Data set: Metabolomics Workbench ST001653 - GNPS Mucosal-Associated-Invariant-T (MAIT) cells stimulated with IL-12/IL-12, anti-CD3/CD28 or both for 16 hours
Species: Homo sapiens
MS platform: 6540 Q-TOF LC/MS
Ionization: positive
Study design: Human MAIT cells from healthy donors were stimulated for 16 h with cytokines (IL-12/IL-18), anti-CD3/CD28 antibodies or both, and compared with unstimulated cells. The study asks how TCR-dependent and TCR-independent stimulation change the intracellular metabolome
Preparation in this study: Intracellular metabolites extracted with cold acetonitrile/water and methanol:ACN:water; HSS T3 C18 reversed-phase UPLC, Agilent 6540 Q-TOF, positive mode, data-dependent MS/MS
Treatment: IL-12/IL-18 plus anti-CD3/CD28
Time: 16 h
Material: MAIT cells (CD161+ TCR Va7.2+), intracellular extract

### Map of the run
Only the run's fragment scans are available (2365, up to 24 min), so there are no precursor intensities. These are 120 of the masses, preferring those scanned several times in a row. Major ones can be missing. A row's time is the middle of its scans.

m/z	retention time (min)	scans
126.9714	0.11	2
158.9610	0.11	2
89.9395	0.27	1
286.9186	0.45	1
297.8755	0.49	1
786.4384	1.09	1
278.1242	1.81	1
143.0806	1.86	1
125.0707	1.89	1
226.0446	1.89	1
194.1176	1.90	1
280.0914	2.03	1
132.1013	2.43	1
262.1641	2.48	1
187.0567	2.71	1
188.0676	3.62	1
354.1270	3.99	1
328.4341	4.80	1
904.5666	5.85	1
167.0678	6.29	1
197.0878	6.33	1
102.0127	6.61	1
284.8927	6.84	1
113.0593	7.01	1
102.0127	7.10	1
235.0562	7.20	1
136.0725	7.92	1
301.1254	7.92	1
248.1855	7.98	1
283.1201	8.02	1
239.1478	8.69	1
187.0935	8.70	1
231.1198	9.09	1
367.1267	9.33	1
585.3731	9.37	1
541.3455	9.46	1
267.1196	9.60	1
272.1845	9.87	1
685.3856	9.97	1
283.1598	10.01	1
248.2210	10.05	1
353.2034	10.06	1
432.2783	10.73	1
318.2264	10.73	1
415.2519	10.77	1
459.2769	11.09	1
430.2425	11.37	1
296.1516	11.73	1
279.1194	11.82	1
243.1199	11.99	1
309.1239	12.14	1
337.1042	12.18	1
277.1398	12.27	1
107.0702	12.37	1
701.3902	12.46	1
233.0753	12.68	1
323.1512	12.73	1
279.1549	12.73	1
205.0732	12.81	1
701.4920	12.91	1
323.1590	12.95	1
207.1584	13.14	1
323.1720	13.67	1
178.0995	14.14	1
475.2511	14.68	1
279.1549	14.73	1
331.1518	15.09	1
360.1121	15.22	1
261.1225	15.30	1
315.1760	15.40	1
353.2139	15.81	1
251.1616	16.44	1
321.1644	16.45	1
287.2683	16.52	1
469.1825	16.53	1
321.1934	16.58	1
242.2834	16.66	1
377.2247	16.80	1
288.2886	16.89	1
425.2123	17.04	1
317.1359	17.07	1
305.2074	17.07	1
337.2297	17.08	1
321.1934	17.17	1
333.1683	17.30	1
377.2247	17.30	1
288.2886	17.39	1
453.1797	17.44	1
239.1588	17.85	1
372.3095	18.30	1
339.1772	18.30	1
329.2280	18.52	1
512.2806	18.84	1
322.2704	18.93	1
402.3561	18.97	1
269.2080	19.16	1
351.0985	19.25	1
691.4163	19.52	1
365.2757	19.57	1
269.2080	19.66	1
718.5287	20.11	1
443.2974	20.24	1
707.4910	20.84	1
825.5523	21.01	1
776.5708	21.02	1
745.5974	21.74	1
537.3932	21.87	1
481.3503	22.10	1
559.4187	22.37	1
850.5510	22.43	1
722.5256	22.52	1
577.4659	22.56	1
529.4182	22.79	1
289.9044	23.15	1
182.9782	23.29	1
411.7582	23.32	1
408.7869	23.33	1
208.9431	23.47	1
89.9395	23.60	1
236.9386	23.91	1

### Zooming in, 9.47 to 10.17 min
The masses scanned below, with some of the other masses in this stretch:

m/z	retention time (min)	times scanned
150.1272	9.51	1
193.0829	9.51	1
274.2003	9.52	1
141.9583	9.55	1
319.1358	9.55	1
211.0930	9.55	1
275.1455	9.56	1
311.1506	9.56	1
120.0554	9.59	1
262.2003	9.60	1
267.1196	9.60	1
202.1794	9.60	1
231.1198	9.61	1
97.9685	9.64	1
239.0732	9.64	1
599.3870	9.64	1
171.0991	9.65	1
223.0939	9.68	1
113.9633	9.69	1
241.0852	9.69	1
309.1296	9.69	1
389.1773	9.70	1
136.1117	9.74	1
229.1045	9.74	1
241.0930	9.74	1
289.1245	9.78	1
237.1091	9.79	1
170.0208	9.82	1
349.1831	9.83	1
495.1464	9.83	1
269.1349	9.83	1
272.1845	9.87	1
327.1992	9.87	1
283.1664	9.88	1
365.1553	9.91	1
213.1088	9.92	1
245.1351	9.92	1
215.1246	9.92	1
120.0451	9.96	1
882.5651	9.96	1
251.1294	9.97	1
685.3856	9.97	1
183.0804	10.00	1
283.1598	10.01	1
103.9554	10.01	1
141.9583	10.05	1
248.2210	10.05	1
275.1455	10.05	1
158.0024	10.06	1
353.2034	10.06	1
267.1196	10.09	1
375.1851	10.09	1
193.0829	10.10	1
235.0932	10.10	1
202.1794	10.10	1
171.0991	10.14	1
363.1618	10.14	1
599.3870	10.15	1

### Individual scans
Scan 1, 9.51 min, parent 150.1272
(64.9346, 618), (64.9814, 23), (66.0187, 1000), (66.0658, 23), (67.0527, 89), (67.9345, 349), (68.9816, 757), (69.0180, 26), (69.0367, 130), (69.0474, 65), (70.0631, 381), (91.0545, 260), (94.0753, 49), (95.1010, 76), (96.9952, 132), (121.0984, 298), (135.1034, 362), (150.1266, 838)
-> Losses from the precursor: C3H9N to 91.0545. Tentative composition C10H16N+. Some main peaks are unassigned, so the spectrum may be mixed.

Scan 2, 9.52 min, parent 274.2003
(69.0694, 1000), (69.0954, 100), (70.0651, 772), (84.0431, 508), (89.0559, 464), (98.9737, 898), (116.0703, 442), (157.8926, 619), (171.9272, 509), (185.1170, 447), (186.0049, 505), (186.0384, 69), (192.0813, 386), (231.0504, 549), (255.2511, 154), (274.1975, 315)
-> No confident match or formula.

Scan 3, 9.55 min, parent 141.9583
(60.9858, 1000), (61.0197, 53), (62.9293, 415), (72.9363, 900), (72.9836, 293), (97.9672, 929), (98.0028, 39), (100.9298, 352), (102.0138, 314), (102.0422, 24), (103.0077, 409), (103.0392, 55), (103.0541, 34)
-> Likely inorganic or metal-containing ion.

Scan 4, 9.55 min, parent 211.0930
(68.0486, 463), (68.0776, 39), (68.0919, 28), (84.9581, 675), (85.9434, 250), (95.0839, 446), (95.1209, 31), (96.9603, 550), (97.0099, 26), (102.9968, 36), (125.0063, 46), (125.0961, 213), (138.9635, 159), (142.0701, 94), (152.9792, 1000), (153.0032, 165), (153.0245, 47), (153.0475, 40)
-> Unassigned.

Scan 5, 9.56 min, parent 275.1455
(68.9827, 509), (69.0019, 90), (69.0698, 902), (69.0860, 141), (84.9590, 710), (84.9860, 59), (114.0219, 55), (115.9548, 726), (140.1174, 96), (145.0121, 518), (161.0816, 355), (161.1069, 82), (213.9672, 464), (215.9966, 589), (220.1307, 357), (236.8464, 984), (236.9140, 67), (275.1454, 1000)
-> No confident match or formula.

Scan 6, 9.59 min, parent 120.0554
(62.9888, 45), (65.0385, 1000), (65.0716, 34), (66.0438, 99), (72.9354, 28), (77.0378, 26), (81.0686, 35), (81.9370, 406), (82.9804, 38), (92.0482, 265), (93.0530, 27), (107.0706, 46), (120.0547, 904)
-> Likely Benzotriazole, c1ccc2n[nH]nc2c1 (C6H5N3, [M+H]+).
Candidates for C6H5N3 [M+H]+, with the chance of each:
- Benzotriazole, c1ccc2n[nH]nc2c1, p=0.89
- something else, p=0.11

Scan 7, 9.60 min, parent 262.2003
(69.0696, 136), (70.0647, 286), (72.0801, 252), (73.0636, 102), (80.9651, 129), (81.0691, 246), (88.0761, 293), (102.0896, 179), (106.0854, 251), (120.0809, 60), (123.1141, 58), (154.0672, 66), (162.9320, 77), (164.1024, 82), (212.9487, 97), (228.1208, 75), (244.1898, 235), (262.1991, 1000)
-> Losses from the precursor: H2O to 244.1898. Formula candidates: C13H28NO4+ 0.91. If right, neutral C13H27NO4, [M+H]+. If C13H28NO4+: fragments: 106.0854 C4H12NO2+, 88.0761 C4H10NO+, 72.0801 C4H10N+, 70.0647 C4H8N+.

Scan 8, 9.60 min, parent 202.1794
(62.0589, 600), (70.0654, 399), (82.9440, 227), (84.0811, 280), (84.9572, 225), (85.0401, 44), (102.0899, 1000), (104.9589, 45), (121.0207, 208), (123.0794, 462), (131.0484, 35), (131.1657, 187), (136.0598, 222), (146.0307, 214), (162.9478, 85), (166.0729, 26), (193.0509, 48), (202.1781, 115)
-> Assigned product ions: 84.0811 C5H10N+, 70.0654 C4H8N+. C11H24NO2+; most likely C11H23NO2 as [M+H]+. No structure assigned.

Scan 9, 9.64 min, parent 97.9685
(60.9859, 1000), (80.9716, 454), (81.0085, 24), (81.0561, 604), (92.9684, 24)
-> Likely inorganic or metal-containing ion.

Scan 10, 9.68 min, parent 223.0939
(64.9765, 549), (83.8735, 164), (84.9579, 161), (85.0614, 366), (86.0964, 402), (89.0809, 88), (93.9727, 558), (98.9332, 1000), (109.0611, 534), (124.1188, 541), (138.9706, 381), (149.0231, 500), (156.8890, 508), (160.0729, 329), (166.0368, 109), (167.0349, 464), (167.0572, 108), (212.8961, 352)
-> Not annotated.

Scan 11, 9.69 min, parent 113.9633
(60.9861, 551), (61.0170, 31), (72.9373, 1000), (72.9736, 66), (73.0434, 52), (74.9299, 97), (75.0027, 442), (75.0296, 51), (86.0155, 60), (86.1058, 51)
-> Likely inorganic or metal-containing ion.

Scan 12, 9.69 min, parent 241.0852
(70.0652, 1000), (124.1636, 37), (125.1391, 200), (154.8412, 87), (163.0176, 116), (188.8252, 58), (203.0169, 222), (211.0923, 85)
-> Formula candidates: C7H17N2O5S+ 0.14.

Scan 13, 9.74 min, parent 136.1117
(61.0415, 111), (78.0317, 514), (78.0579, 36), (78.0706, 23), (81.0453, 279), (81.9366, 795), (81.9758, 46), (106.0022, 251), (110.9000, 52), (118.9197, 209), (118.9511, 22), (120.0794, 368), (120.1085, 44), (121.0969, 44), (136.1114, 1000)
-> Tentative composition C9H14N+. Some main peaks are unassigned, so the spectrum may be mixed.

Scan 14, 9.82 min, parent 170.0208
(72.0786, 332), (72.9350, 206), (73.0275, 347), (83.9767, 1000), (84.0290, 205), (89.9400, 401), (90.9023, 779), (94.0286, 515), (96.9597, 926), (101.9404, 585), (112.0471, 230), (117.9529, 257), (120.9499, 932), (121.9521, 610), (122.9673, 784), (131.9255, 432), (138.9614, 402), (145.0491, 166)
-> Likely inorganic or metal-containing ion.

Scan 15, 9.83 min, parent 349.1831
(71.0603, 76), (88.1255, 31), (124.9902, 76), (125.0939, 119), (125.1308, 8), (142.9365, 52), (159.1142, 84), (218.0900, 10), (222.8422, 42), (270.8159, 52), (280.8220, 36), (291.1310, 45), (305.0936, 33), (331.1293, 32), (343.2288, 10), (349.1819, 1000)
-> Tentative composition C14H30NaO8+. This ion alone may not settle the call.

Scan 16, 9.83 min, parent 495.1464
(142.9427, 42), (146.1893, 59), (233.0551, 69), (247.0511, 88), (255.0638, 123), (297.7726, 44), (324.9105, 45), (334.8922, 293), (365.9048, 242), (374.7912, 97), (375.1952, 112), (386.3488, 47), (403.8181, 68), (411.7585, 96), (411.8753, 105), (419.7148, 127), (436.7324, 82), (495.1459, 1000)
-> Tentative composition C21H28NaO12+.

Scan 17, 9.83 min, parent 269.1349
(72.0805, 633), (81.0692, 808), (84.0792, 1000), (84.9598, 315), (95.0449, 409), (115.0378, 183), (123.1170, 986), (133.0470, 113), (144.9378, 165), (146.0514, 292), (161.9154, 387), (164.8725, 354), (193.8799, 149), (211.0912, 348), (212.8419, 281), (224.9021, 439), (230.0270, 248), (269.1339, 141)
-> No confident match or formula.

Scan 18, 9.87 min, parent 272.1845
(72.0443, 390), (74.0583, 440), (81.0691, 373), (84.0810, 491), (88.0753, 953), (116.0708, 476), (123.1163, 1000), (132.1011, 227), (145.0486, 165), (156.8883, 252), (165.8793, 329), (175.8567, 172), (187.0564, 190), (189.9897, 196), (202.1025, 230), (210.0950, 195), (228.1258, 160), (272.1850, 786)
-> Fragments: 123.1163 C9H15+, 116.0708 C5H10NO2+, 88.0753 C4H10NO+, 84.0810 C5H10N+. Tentative composition C14H26NO4+.

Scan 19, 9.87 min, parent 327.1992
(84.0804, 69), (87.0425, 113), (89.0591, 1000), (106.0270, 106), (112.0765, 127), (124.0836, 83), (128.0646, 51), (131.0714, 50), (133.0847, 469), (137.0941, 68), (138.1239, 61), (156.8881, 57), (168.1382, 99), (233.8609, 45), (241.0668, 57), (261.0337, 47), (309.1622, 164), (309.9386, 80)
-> Tentative composition C18H31O3S+.
Candidates for C18H30O3S [M+H]+, with the chance of each:
- Dodecylbenzenesulfonic acid, CCCCCCCCCCCCc1ccc(S(=O)(=O)O)cc1, p=0.06
- 2-dodecylbenzenesulfonic acid, CCCCCCCCCCCCc1ccccc1S(=O)(=O)O, p=0.04
- something else, p=0.90

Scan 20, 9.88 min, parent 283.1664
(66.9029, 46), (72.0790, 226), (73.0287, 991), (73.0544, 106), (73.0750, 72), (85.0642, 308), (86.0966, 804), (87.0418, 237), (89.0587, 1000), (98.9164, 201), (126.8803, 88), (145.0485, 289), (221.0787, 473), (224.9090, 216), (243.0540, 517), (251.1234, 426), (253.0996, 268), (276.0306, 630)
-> Not annotated.

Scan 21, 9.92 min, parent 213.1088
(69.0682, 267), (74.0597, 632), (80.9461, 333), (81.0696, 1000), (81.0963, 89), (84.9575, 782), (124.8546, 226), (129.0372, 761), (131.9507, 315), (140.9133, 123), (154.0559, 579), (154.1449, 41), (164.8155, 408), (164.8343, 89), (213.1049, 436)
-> Not annotated.

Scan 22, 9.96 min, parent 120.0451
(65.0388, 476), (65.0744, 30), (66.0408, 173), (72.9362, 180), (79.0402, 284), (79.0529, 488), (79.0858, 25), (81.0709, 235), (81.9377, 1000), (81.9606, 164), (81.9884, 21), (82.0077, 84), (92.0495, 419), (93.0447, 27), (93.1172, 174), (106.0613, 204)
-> Losses from the precursor: CO to 92.0495.

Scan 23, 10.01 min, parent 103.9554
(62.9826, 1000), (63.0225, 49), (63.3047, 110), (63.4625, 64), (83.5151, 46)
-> Likely inorganic or metal-containing ion. This scan alone may not settle the call.

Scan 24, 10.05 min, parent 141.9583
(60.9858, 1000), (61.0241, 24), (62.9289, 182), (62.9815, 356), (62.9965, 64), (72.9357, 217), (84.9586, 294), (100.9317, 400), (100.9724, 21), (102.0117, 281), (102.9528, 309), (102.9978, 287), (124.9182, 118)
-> Likely inorganic or metal-containing ion.

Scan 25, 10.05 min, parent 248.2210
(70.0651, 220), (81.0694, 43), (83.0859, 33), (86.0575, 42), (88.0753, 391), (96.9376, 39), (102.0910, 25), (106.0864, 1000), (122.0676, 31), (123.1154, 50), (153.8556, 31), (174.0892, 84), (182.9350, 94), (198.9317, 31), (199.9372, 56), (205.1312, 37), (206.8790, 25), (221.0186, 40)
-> C13H30NO3+; most likely C13H29NO3 as [M+H]+. No structure assigned. This scan alone may not settle the call.

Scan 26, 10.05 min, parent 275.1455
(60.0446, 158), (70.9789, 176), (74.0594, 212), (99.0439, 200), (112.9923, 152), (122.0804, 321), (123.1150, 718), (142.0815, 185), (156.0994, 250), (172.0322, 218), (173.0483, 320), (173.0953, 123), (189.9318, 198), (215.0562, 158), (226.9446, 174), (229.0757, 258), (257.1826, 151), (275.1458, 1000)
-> Unassigned.

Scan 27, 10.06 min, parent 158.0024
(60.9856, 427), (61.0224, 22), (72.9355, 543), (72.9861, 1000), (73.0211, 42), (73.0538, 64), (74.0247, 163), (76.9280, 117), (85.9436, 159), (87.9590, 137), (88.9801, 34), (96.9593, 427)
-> Likely inorganic or metal-containing ion.

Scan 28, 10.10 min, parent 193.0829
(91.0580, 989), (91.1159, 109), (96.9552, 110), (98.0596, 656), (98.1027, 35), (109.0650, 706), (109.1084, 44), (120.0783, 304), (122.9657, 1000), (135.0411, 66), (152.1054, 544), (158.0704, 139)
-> Unassigned.

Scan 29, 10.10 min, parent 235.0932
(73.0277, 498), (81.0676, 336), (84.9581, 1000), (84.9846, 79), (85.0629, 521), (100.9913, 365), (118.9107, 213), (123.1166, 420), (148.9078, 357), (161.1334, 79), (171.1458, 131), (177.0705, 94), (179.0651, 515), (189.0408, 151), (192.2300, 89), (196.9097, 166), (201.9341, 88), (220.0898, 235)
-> Unassigned.

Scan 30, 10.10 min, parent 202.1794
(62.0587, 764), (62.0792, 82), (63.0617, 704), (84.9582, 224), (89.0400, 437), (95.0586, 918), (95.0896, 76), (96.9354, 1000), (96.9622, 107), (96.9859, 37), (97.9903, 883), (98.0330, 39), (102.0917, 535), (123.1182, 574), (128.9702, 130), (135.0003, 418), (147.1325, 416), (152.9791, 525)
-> Tentative composition C11H24NO2+. This scan alone may not settle the call. Some main peaks are unassigned, so the spectrum may be mixed.

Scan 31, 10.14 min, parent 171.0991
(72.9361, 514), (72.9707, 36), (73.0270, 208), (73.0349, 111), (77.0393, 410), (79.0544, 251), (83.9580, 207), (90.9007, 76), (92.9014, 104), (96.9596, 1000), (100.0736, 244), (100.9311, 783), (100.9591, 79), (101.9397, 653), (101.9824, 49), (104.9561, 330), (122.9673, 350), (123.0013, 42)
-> No confident match or formula.

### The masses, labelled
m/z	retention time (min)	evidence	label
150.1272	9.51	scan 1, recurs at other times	tentatively C10H16N+ (the spectrum may be mixed) (perhaps background, or a peak's tail)
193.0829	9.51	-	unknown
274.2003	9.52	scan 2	unknown
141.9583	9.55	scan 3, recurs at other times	probably an inorganic or metal-containing ion (perhaps background, or a peak's tail)
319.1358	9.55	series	probably a PEG-type polymer or detergent, in a series with steps of C2H4O
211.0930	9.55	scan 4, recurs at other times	unknown (perhaps background, or a peak's tail)
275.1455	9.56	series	probably a PEG-type polymer or detergent, in a series with steps of C2H4O
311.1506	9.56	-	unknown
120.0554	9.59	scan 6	likely Benzotriazole, C6H5N3 [M+H]+, usually a lab contaminant
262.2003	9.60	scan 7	unknown
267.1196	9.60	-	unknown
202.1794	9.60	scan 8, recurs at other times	probably C11H23NO2 [M+H]+ (perhaps background, or a peak's tail)
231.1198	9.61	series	probably a PEG-type polymer or detergent, in a series with steps of C2H4O
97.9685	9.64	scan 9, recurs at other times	probably an inorganic or metal-containing ion (perhaps background, or a peak's tail)
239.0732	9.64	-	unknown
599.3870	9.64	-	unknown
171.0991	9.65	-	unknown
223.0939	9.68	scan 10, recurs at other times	unknown (perhaps background, or a peak's tail)
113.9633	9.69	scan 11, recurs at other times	probably an inorganic or metal-containing ion (perhaps background, or a peak's tail)
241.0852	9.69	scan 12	unknown
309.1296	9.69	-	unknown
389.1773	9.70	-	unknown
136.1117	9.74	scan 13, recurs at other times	tentatively C9H14N+ (the spectrum may be mixed) (perhaps background, or a peak's tail)
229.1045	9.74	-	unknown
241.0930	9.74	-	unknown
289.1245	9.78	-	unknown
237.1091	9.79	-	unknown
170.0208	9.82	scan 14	probably an inorganic or metal-containing ion
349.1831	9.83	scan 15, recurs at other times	tentatively C14H30NaO8+ (perhaps background, or a peak's tail)
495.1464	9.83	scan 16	tentatively C21H28NaO12+
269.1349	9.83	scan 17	unknown
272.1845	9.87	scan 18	tentatively C14H26NO4+
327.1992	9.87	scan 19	tentatively C18H31O3S+, in a PEG-type series, so probably a contaminant
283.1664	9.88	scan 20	unknown
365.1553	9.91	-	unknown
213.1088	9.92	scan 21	unknown
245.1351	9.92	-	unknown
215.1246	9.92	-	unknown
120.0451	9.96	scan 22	unknown
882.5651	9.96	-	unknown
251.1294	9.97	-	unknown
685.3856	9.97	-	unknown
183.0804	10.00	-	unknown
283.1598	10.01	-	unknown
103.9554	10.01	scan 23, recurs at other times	probably an inorganic or metal-containing ion (perhaps background, or a peak's tail)
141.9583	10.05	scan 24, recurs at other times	probably an inorganic or metal-containing ion (perhaps background, or a peak's tail)
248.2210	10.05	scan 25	probably C13H29NO3 [M+H]+
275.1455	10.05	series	probably a PEG-type polymer or detergent, in a series with steps of C2H4O
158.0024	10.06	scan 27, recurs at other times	probably an inorganic or metal-containing ion (perhaps background, or a peak's tail)
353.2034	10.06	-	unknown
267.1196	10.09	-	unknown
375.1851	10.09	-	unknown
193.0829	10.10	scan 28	unknown
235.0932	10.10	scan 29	unknown
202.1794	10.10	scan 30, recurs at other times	tentatively C11H24NO2+ (the spectrum may be mixed) (perhaps background, or a peak's tail)
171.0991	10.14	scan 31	unknown
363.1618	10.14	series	probably a PEG-type polymer or detergent, in a series with steps of C2H4O
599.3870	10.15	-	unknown